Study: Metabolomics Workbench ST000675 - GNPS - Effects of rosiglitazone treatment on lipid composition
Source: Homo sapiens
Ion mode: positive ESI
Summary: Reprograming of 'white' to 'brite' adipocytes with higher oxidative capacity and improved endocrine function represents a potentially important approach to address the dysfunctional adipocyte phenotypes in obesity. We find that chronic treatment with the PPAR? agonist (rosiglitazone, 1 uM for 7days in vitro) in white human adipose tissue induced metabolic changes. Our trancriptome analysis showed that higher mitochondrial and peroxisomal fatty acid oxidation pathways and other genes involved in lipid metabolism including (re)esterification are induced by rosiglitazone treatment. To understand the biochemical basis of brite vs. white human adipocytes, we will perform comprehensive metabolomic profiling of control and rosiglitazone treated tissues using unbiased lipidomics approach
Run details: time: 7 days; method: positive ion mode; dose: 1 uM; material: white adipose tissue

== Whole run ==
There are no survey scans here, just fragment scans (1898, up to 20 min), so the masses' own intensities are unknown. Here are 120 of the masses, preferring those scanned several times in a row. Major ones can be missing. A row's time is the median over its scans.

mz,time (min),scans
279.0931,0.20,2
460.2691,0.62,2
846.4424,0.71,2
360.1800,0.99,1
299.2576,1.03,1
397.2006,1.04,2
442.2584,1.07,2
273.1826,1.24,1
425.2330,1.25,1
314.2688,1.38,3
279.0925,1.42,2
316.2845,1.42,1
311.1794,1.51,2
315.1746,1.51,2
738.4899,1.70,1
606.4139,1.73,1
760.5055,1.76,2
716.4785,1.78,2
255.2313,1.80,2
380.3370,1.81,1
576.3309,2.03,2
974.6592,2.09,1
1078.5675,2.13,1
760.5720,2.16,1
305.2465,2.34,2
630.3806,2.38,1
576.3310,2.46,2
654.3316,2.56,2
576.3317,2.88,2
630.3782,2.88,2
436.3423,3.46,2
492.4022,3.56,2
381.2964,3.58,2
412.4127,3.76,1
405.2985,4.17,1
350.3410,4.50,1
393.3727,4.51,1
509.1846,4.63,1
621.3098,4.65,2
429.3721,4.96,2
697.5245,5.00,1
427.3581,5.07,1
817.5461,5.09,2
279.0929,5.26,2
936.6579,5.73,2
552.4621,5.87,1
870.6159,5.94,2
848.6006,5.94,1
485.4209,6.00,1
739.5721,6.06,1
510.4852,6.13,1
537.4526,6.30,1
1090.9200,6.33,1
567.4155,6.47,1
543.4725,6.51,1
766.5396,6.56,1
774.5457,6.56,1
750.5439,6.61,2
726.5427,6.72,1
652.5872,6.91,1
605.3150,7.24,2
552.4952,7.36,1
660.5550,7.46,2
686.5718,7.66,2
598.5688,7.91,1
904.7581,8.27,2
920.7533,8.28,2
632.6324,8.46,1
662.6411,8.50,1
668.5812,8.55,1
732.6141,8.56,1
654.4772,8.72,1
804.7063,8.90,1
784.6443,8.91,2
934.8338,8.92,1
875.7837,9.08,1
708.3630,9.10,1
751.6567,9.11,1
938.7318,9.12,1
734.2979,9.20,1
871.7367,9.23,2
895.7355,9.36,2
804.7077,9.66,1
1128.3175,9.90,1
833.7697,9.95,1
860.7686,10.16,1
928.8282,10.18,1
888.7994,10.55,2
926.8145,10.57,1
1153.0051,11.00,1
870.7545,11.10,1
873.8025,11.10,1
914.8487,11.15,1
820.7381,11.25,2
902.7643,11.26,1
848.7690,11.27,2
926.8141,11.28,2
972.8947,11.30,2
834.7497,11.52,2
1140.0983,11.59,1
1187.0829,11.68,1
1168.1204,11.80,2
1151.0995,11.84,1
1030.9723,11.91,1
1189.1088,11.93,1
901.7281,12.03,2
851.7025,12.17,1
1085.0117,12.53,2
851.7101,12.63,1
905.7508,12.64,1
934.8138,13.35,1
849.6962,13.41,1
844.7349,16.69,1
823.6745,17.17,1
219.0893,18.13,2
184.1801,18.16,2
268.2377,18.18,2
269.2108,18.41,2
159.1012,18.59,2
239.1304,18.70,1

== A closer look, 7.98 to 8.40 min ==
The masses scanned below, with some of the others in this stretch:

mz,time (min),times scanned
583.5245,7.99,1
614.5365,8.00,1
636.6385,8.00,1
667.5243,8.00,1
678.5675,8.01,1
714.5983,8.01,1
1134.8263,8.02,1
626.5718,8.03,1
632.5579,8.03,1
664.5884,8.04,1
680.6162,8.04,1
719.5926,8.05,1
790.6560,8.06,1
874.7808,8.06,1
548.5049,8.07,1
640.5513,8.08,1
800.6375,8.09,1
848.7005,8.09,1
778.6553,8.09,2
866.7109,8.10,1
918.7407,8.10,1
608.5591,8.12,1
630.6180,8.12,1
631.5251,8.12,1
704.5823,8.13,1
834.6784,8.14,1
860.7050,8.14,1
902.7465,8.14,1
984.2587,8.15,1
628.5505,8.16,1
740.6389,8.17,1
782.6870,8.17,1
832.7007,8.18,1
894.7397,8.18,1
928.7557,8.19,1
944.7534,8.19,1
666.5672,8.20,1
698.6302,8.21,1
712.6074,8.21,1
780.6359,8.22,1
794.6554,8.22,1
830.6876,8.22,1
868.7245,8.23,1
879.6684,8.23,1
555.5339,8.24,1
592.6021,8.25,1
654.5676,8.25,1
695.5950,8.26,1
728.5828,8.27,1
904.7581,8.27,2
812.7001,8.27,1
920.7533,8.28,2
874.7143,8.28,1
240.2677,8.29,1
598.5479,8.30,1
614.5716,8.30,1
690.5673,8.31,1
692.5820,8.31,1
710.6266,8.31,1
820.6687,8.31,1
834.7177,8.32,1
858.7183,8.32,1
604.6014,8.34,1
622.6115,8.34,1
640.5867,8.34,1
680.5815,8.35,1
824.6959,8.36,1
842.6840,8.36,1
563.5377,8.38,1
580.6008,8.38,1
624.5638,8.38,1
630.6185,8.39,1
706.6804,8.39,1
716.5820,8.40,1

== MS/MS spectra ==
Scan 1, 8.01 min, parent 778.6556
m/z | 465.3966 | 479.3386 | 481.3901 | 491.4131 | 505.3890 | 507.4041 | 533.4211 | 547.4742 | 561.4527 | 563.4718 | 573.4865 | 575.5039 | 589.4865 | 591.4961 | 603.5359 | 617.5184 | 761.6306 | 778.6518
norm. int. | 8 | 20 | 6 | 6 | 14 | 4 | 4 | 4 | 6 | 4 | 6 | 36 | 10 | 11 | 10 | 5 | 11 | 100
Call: Ion formula probably C47H88NO7+.
Peak formulas, by exact mass: 778.6518 precursor; 761.6306 C47H85O7+ (NH3 lost); 617.5184 C39H69O5+; 603.5359 C39H71O4+; 591.4961 C37H67O5+; 589.4865 C37H65O5+; 575.5039 C37H67O4+; 573.4865 C37H65O4+; 561.4527 C35H61O5+; 547.4742 C35H63O4+; 533.4211 C33H57O5+; 507.4041 C31H55O5+; 505.3890 C31H53O5+; 491.4131 C31H55O4+; 481.3901 C29H53O5+; 479.3386 C28H47O6+; 465.3966 C29H53O4+

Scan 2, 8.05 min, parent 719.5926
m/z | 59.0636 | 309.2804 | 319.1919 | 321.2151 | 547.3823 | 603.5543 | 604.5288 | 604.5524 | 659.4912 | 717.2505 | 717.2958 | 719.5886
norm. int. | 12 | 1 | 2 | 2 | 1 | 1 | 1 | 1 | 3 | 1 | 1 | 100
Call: Ion formula probably C43H79N2O6+. Another ion of the same compound would help confirm this.

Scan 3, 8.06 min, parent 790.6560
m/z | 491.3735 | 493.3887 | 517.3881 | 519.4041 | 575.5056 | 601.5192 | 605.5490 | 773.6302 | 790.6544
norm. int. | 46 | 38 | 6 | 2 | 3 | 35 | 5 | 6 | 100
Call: Ion formula probably C48H88NO7+.
Peak formulas, by exact mass: 790.6544 precursor; 773.6302 C48H85O7+ (NH3 lost); 605.5490 C39H73O4+; 601.5192 C39H69O4+; 575.5056 C37H67O4+; 519.4041 C32H55O5+; 517.3881 C32H53O5+; 493.3887 C30H53O5+; 491.3735 C30H51O5+

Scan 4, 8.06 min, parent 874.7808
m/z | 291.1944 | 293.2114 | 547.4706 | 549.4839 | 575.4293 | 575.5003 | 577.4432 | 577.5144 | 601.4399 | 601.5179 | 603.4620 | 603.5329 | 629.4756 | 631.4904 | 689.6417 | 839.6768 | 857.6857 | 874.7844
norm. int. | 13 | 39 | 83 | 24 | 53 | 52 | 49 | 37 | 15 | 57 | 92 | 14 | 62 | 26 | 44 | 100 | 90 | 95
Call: [M+NH4]+ of TG 52:3, C55H100O6 (rule-based lipid annotation).
Peak formulas, by exact mass: 874.7844 precursor; 689.6417 C45H85O4+; 603.5329 C39H71O4+; 601.5179 C39H69O4+; 577.4432 C35H61O6+; 575.5003 C37H67O4+; 547.4706 C35H63O4+; 293.2114 C18H29O3+; 291.1944 C18H27O3+

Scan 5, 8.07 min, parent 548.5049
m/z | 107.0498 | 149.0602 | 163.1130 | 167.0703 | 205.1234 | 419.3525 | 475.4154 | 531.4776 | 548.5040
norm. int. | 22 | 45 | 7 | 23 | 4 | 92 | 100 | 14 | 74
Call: [M+NH4]+ of C35H62O3; probably Irganox 1076, CCCCCCCCCCCCCCCCCCOC(=O)CCc1cc(C(C)(C)C)c(O)c(C(C)(C)C)c1 or a near isomer. Class: Fatty Acyls.
Peak formulas, by exact mass: 548.5040 precursor; 531.4776 C35H63O3+ (NH3 lost); 475.4154 C31H55O3+ (C4H11N lost); 419.3525 C27H47O3+; 205.1234 C13H17O2+; 167.0703 C9H11O3+; 163.1130 C11H15O+; 149.0602 C9H9O2+; 107.0498 C7H7O+
Possible structures for C35H62O3 [M+NH4]+ (probability): Irganox 1076, CCCCCCCCCCCCCCCCCCOC(=O)CCc1cc(C(C)(C)C)c(O)c(C(C)(C)C)c1 0.39; octadecyl 3-(2,3-ditert-butyl-4-hydroxyphenyl)propanoate, CCCCCCCCCCCCCCCCCCOC(=O)CCc1ccc(O)c(C(C)(C)C)c1C(C)(C)C 0.03; not listed 0.58

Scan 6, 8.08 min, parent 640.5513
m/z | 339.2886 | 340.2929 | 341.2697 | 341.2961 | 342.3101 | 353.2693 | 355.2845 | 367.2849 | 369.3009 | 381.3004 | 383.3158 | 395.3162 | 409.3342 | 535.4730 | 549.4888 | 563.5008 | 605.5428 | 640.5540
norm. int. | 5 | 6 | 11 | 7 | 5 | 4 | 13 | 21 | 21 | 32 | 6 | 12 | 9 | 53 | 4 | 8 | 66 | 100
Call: Ion formula probably C38H74NO6+.
Peak formulas, by exact mass: 640.5540 precursor; 563.5008 C36H67O4+ (C2H7NO2 lost); 549.4888 C35H65O4+ (C3H9NO2 lost); 535.4730 C34H63O4+; 409.3342 C25H45O4+; 395.3162 C24H43O4+; 383.3158 C23H43O4+; 381.3004 C23H41O4+; 369.3009 C22H41O4+; 367.2849 C22H39O4+; 355.2845 C21H39O4+; 353.2693 C21H37O4+; 341.2697 C20H37O4+; 339.2886 C21H39O3+

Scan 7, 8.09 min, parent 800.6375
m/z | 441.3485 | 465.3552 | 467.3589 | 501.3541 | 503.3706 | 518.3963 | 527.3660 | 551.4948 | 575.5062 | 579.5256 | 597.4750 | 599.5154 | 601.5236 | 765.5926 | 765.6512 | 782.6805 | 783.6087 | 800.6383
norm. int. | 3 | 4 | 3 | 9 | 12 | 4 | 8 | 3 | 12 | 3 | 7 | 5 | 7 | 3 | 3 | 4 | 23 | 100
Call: Ion formula probably C47H87NNaO7+. Another ion of the same compound would help confirm this.
Peak formulas, by exact mass: 800.6383 precursor; 783.6087 C47H84NaO7+ (NH3 lost); 601.5236 C39H69O4+; 597.4750 C35H65O7+; 575.5062 C37H67O4+; 501.3541 C29H50NaO5+

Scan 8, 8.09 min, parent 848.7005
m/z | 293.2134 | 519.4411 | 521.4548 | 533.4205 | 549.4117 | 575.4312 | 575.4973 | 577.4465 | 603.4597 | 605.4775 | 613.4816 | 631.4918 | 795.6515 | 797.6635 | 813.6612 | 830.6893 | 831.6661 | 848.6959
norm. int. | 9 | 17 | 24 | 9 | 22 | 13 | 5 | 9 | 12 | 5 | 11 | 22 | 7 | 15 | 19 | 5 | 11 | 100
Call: Ion formula probably C51H94NO8+.
Peak formulas, by exact mass: 848.6959 precursor; 831.6661 C51H91O8+ (NH3 lost); 830.6893 C51H92NO7+ (H2O lost); 813.6612 C51H89O7+ (H2O + NH3 lost); 795.6515 C51H87O6+ (2 H2O + NH3 lost); 631.4918 C39H67O6+; 605.4775 C37H65O6+; 603.4597 C37H63O6+; 577.4465 C35H61O6+; 575.4312 C35H59O6+; 549.4117 C33H57O6+; 533.4205 C33H57O5+; 521.4548 C33H61O4+; 519.4411 C33H59O4+; 293.2134 C21H27N+•

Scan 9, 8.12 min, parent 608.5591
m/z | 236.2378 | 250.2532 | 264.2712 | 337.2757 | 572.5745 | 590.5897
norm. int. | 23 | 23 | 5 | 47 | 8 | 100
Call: Ion formula C38H74NO4+; adduct and structure open.

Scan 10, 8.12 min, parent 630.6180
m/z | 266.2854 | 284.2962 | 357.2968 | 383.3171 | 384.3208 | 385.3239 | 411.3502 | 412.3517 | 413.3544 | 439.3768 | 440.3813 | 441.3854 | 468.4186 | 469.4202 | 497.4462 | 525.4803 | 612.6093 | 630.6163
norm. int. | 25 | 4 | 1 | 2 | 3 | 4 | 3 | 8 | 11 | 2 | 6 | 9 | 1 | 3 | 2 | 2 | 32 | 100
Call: [M+H]+ of C42H79NO2; probably N-(3-hydroxyoctadec-4-en-2-yl)tetracosa-2,4-dienamide, CCCCCCCCCCCCCC=CC(O)C(C)NC(=O)C=CC=CCCCCCCCCCCCCCCCCCCC or a near isomer.
Peak formulas, by exact mass: 630.6163 precursor; 612.6093 C42H78NO+ (H2O lost); 284.2962 C18H38NO+; 266.2854 C18H36N+

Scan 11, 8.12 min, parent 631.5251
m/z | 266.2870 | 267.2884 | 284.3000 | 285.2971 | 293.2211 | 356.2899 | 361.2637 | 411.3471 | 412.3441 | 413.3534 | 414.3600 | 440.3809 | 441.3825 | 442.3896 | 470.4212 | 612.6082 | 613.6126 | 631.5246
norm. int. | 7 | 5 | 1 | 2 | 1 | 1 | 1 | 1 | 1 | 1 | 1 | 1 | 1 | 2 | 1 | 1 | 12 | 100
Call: Ion formula probably C38H72NaO5+. Another ion of the same compound would help confirm this.

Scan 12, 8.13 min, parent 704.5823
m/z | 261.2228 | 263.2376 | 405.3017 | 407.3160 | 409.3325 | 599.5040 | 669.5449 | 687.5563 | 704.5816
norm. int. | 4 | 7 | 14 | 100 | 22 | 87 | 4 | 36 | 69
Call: Level 3: TG 40:4 | C43H74O6 | [M+NH4]+. Sum composition; the individual chains are not resolved.
Peak formulas, by exact mass: 704.5816 precursor; 687.5563 C43H75O6+ (NH3 lost); 669.5449 C43H73O5+ (H2O + NH3 lost); 599.5040 C39H67O4+; 409.3325 C25H45O4+; 407.3160 C25H43O4+; 405.3017 C25H41O4+; 263.2376 C18H31O+; 261.2228 C18H29O+

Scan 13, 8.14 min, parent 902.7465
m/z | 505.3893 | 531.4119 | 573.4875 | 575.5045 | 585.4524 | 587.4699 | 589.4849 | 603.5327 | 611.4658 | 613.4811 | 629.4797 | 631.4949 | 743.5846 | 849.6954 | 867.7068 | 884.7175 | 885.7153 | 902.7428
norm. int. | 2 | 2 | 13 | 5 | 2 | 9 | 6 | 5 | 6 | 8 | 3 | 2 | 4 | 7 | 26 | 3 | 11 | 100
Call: Ion formula probably C55H100NO8+.
Peak formulas, by exact mass: 902.7428 precursor; 885.7153 C55H97O8+ (NH3 lost); 867.7068 C55H95O7+ (H2O + NH3 lost); 849.6954 C55H93O6+ (2 H2O + NH3 lost); 743.5846 C46H79O7+; 631.4949 C39H67O6+; 629.4797 C39H65O6+; 613.4811 C39H65O5+; 603.5327 C39H71O4+; 589.4849 C37H65O5+; 587.4699 C37H63O5+; 585.4524 C37H61O5+; 575.5045 C37H67O4+; 573.4875 C37H65O4+; 505.3893 C31H53O5+

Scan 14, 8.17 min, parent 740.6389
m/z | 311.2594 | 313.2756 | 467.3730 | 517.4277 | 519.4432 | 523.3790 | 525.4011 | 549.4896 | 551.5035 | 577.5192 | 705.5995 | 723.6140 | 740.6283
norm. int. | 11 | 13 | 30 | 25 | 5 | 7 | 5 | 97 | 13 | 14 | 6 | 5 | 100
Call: Likely formula C44H82O7 ([M+NH4]+, ion C44H86NO7+). Class: Glycerolipids.
Peak formulas, by exact mass: 723.6140 C44H83O7+ (NH3 lost); 705.5995 C44H81O6+ (H2O + NH3 lost); 577.5192 C37H69O4+; 551.5035 C35H67O4+; 549.4896 C35H65O4+; 467.3730 C28H51O5+; 313.2756 C19H37O3+; 311.2594 C19H35O3+
Possible structures for C44H82O7 [M+NH4]+ (probability): CCCCCCCCCCCCCCCC(=O)OCC(COC(=O)CCCCCCCCCCCCCCC)OC(=O)CC(C)C(C)C(C)C=O 0.14; not listed 0.86

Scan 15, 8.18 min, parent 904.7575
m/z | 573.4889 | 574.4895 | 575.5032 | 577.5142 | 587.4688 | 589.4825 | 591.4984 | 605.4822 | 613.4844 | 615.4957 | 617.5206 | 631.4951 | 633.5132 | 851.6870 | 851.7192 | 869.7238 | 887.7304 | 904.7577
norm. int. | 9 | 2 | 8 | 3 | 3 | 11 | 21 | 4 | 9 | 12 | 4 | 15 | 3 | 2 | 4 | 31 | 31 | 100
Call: Ion formula probably C55H102NO8+.
Peak formulas, by exact mass: 904.7577 precursor; 887.7304 C55H99O8+ (NH3 lost); 869.7238 C55H97O7+ (H2O + NH3 lost); 851.7192 C51H97NO8+•; 633.5132 C39H69O6+; 631.4951 C39H67O6+; 615.4957 C39H67O5+; 591.4984 C37H67O5+; 589.4825 C37H65O5+; 587.4688 C37H63O5+; 575.5032 C37H67O4+; 573.4889 C37H65O4+

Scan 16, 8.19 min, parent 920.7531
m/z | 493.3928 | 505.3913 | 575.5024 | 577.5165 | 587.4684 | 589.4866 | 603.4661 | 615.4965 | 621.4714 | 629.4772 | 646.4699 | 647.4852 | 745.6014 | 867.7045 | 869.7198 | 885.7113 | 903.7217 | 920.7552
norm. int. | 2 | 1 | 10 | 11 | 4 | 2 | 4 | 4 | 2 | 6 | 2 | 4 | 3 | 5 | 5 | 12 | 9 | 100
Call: Ion formula probably C55H102NO9+. This scan alone may not settle the call.
Peak formulas, by exact mass: 920.7552 precursor; 867.7045 C55H95O7+ (2 H2O + NH3 lost); 745.6014 C46H81O7+; 647.4852 C39H67O7+; 621.4714 C37H65O7+; 615.4965 C39H67O5+; 603.4661 C37H63O6+; 589.4866 C37H65O5+; 587.4684 C37H63O5+; 577.5165 C37H69O4+; 575.5024 C37H67O4+; 505.3913 C31H53O5+; 493.3928 C33H51NO2+•

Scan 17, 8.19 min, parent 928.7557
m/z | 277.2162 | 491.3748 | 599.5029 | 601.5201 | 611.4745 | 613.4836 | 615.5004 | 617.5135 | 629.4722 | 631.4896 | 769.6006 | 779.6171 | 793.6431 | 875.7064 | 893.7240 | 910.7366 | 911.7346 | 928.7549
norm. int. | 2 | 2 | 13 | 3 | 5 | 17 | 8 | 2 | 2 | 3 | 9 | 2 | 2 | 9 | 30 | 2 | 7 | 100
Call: Ion formula probably C57H102NO8+.
Peak formulas, by exact mass: 928.7549 precursor; 911.7346 C57H99O8+ (NH3 lost); 893.7240 C57H97O7+ (H2O + NH3 lost); 769.6006 C48H81O7+; 631.4896 C39H67O6+; 617.5135 C39H69O5+; 615.5004 C39H67O5+; 613.4836 C39H65O5+; 611.4745 C35H65NO7+•; 601.5201 C39H69O4+; 599.5029 C39H67O4+; 491.3748 C30H51O5+; 277.2162 C18H29O2+

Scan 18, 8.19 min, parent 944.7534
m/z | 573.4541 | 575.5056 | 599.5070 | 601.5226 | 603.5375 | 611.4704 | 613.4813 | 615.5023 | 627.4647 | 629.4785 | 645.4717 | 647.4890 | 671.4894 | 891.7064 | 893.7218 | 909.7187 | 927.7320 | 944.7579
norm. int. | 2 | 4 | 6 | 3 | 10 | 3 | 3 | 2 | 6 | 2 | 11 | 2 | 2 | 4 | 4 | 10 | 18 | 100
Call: Ion formula probably C57H102NO9+.
Peak formulas, by exact mass: 944.7579 precursor; 927.7320 C57H99O9+ (NH3 lost); 909.7187 C57H97O8+ (H2O + NH3 lost); 891.7064 C57H95O7+ (2 H2O + NH3 lost); 671.4894 C41H67O7+; 647.4890 C39H67O7+; 645.4717 C39H65O7+; 629.4785 C39H65O6+; 627.4647 C39H63O6+; 615.5023 C39H67O5+; 613.4813 C39H65O5+; 611.4704 C39H63O5+; 603.5375 C39H71O4+; 601.5226 C39H69O4+; 599.5070 C39H67O4+; 575.5056 C37H67O4+; 573.4541 C36H61O5+

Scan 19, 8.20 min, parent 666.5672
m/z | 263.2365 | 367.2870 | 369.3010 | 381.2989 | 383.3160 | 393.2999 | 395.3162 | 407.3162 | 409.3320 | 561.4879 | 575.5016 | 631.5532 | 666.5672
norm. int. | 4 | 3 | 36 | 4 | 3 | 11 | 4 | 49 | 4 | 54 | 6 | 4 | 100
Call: Likely formula C40H72O6 ([M+NH4]+, ion C40H76NO6+).
Peak formulas, by exact mass: 666.5672 precursor; 575.5016 C37H67O4+ (C3H9NO2 lost); 561.4879 C36H65O4+; 409.3320 C25H45O4+; 407.3162 C25H43O4+; 395.3162 C24H43O4+; 393.2999 C24H41O4+; 383.3160 C23H43O4+; 381.2989 C23H41O4+; 369.3010 C22H41O4+; 367.2870 C22H39O4+; 263.2365 C18H31O+

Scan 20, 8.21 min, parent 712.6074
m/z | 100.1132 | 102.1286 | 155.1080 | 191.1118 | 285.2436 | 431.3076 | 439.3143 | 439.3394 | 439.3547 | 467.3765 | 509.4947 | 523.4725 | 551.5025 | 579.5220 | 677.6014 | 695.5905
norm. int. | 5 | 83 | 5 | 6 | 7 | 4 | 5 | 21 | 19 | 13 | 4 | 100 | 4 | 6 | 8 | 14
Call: Ion formula probably C42H82NO7+. Class: Glycerolipids. This scan alone may not settle the call.
Peak formulas, by exact mass: 551.5025 C35H67O4+; 523.4725 C33H63O4+; 509.4947 C33H65O3+; 467.3765 C28H51O5+; 439.3394 C26H47O5+; 285.2436 C17H33O3+

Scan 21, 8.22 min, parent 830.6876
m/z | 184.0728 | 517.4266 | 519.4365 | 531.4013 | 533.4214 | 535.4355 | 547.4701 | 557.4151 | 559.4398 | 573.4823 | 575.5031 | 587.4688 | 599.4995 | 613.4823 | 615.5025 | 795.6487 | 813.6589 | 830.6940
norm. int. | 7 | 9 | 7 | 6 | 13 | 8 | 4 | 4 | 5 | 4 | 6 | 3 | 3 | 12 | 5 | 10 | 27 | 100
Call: Likely formula C51H88O7 ([M+NH4]+, ion C51H92NO7+). Class: Glycerolipids.
Peak formulas, by exact mass: 830.6940 precursor; 813.6589 C51H89O7+ (NH3 lost); 795.6487 C51H87O6+ (H2O + NH3 lost); 615.5025 C39H67O5+; 613.4823 C39H65O5+; 587.4688 C37H63O5+; 575.5031 C37H67O4+; 559.4398 C35H59O5+; 547.4701 C35H63O4+; 535.4355 C33H59O5+; 533.4214 C33H57O5+; 531.4013 C33H55O5+; 517.4266 C33H57O4+

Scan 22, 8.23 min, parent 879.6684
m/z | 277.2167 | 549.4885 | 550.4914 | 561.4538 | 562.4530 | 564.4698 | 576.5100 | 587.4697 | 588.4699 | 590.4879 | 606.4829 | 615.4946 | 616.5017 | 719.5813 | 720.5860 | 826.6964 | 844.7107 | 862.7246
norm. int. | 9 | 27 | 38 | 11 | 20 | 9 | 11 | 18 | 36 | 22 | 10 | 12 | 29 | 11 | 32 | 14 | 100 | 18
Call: Ion formula C53H92NaO8+; adduct and structure open. Class: Glycerolipids. Another ion of the same compound would help confirm this.
Peak formulas, by exact mass: 615.4946 C37H68NaO5+; 587.4697 C37H63O5+; 561.4538 C35H61O5+; 277.2167 C18H29O2+

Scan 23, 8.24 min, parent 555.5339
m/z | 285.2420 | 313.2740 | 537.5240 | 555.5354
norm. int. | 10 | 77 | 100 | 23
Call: Ion formula C35H71O4+; adduct and structure open. Class: Glycerolipids.
Peak formulas, by exact mass: 555.5354 precursor; 537.5240 C35H69O3+ (H2O lost); 313.2740 C19H37O3+; 285.2420 C17H33O3+

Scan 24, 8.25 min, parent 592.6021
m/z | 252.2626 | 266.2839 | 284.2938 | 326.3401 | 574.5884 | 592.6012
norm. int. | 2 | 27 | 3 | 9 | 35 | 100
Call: Ion formula C39H78NO2+; adduct and structure open. Class: Sphingolipids.
Peak formulas, by exact mass: 592.6012 precursor; 326.3401 C21H44NO+; 284.2938 C18H38NO+; 266.2839 C18H36N+

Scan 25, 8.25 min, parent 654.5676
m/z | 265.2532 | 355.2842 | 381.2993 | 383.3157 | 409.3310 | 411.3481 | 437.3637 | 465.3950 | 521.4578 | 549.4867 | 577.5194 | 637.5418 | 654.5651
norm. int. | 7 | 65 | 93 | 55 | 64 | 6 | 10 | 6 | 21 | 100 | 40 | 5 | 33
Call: triacylglycerol; TG 36:1; C39H72O6; [M+NH4]+. Sum composition; the individual chains are not resolved.
Peak formulas, by exact mass: 654.5651 precursor; 637.5418 C39H73O6+ (NH3 lost); 577.5194 C37H69O4+ (C2H7NO2 lost); 549.4867 C35H65O4+; 521.4578 C33H61O4+; 465.3950 C29H53O4+; 437.3637 C27H49O4+; 411.3481 C25H47O4+; 409.3310 C25H45O4+; 383.3157 C23H43O4+; 381.2993 C23H41O4+; 355.2842 C21H39O4+; 265.2532 C18H33O+

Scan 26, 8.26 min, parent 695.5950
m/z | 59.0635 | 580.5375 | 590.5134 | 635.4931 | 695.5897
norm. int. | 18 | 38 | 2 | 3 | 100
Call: Ion formula probably C41H79N2O6+. Another ion of the same compound would help confirm this.

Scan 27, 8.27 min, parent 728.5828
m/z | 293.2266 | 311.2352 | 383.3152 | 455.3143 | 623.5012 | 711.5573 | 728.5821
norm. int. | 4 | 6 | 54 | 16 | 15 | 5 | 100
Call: Likely formula C45H74O6 ([M+NH4]+, ion C45H78NO6+). Class: Glycerolipids.
Peak formulas, by exact mass: 728.5821 precursor; 711.5573 C45H75O6+ (NH3 lost); 623.5012 C41H67O4+; 455.3143 C29H43O4+; 383.3152 C23H43O4+; 311.2352 C22H31O+; 293.2266 C22H29+

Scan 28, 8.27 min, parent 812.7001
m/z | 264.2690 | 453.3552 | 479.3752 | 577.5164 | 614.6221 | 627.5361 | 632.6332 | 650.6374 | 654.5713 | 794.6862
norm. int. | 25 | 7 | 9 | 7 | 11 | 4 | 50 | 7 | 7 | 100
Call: Likely formula C48H93NO8 ([M+H]+, ion C48H94NO8+). Class: Sphingolipids.
Peak formulas, by exact mass: 794.6862 C48H92NO7+ (H2O lost); 654.5713 C39H76NO6+; 632.6332 C42H82NO2+; 614.6221 C42H80NO+; 577.5164 C37H69O4+; 453.3552 C27H49O5+; 264.2690 C18H34N+

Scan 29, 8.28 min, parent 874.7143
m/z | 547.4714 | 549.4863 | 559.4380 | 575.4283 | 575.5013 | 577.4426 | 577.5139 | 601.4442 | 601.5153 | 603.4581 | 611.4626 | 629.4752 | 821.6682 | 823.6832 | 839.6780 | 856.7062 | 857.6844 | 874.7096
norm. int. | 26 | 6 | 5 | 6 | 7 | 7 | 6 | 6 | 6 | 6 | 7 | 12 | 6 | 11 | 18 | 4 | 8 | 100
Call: Ion formula probably C53H96NO8+.
Peak formulas, by exact mass: 874.7096 precursor; 857.6844 C53H93O8+ (NH3 lost); 856.7062 C53H94NO7+ (H2O lost); 839.6780 C53H91O7+ (H2O + NH3 lost); 821.6682 C53H89O6+ (2 H2O + NH3 lost); 629.4752 C39H65O6+; 601.4442 C37H61O6+; 575.5013 C37H67O4+; 575.4283 C35H59O6+; 559.4380 C35H59O5+; 549.4863 C35H65O4+; 547.4714 C35H63O4+

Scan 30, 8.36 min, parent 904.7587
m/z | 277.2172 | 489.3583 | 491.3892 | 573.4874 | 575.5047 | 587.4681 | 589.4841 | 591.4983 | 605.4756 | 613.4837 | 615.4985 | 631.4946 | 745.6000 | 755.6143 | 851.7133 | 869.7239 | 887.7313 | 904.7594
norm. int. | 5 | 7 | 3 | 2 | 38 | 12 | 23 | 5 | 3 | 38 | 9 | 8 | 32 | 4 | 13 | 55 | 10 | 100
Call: Likely formula C55H98O8 ([M+NH4]+, ion C55H102NO8+). Class: Glycerolipids.
Peak formulas, by exact mass: 904.7594 precursor; 887.7313 C55H99O8+ (NH3 lost); 869.7239 C55H97O7+ (H2O + NH3 lost); 851.7133 C55H95O6+ (2 H2O + NH3 lost); 745.6000 C46H81O7+; 631.4946 C39H67O6+; 615.4985 C39H67O5+; 605.4756 C37H65O6+; 591.4983 C37H67O5+; 589.4841 C37H65O5+; 587.4681 C37H63O5+; 575.5047 C37H67O4+; 573.4874 C37H65O4+; 491.3892 C34H51O2+; 489.3583 C30H49O5+; 277.2172 C18H29O2+

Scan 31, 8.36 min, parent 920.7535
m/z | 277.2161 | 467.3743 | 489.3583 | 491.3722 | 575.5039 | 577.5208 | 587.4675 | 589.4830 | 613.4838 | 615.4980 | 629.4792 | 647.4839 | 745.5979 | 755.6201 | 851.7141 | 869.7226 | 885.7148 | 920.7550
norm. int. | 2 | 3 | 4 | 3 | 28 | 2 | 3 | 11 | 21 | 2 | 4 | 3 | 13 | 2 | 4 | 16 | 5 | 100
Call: Ion formula probably C55H102NO9+.
Peak formulas, by exact mass: 920.7550 precursor; 885.7148 C55H97O8+ (H2O + NH3 lost); 745.5979 C46H81O7+; 615.4980 C39H67O5+; 589.4830 C37H65O5+; 587.4675 C37H63O5+; 577.5208 C37H69O4+; 575.5039 C37H67O4+; 491.3722 C30H51O5+; 489.3583 C30H49O5+; 467.3743 C28H51O5+; 277.2161 C18H29O2+

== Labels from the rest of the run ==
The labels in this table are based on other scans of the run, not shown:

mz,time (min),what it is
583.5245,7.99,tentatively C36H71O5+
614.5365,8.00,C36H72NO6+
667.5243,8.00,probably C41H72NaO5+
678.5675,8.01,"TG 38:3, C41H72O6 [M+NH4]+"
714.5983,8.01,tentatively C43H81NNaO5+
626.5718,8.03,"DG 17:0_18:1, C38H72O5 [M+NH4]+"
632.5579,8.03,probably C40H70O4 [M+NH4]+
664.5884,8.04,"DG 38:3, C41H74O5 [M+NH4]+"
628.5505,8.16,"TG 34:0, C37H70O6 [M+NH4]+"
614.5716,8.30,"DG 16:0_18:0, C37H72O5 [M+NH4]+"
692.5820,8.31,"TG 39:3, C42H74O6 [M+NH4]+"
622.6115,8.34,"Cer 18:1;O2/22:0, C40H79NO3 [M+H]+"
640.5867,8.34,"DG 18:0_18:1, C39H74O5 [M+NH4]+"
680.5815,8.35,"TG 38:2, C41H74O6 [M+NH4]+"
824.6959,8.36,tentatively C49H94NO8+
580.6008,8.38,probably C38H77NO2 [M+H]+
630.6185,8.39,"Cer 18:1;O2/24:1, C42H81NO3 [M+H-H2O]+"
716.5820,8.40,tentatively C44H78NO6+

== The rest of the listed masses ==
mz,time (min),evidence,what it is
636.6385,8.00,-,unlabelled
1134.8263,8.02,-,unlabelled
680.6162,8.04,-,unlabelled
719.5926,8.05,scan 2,tentatively C43H79N2O6+
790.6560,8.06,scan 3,tentatively C48H88NO7+
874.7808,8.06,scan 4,"TG 52:3, C55H100O6 [M+NH4]+"
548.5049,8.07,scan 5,"likely Irganox 1076 or an isomer, C35H62O3 [M+NH4]+, usually a lab contaminant"
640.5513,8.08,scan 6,tentatively C38H74NO6+
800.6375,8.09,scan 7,tentatively C47H87NNaO7+
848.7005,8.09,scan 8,tentatively C51H94NO8+
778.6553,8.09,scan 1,tentatively C47H88NO7+
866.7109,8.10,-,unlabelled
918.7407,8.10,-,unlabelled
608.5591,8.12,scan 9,probably C38H74NO4+
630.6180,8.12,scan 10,"likely N-(3-hydroxyoctadec-4-en-2-yl)tetracosa-2,4-dienamide or an isomer, C42H79NO2 [M+H]+"
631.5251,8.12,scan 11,tentatively C38H72NaO5+
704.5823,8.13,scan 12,"TG 40:4, C43H74O6 [M+NH4]+"
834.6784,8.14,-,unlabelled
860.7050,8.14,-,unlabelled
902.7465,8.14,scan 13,tentatively C55H100NO8+
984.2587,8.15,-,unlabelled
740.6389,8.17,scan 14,probably C44H82O7 [M+NH4]+
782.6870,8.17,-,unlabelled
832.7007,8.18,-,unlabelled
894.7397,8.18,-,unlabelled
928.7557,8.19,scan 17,tentatively C57H102NO8+
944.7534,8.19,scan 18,tentatively C57H102NO9+
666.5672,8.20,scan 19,probably C40H72O6 [M+NH4]+
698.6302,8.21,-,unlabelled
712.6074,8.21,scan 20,tentatively C42H82NO7+
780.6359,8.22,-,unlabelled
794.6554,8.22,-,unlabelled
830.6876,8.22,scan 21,probably C51H88O7 [M+NH4]+
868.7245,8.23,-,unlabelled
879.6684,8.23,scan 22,probably C53H92NaO8+
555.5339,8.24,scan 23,C35H71O4+
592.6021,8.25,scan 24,C39H78NO2+
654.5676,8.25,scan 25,"TG 36:1, C39H72O6 [M+NH4]+"
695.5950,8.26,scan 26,tentatively C41H79N2O6+
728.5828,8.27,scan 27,probably C45H74O6 [M+NH4]+
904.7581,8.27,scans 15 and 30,probably C55H98O8 [M+NH4]+
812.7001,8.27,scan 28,probably C48H93NO8 [M+H]+
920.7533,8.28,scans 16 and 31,tentatively C55H102NO9+
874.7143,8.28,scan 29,tentatively C53H96NO8+
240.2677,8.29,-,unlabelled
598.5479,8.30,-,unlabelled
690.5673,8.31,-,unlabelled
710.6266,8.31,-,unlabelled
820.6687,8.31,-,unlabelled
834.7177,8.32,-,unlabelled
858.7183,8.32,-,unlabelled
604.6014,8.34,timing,probably [M+H-H2O]+ of the molecule that gives 622.6115 (Cer 18:1;O2/22:0)
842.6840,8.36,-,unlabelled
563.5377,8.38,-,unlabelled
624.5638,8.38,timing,probably [M+2Na-H]+ of the molecule that gives 580.6008 (C38H77NO2)
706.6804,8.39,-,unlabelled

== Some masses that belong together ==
- At 8.34 min, 2 masses probably come from one molecule, Cer 18:1;O2/22:0 (C40H79NO3): 622.6115 [M+H]+ and 604.6014 [M+H-H2O]+.
- At 8.38 min, 2 masses probably come from one molecule, C38H77NO2: 580.6008 [M+H]+ and 624.5638 [M+2Na-H]+.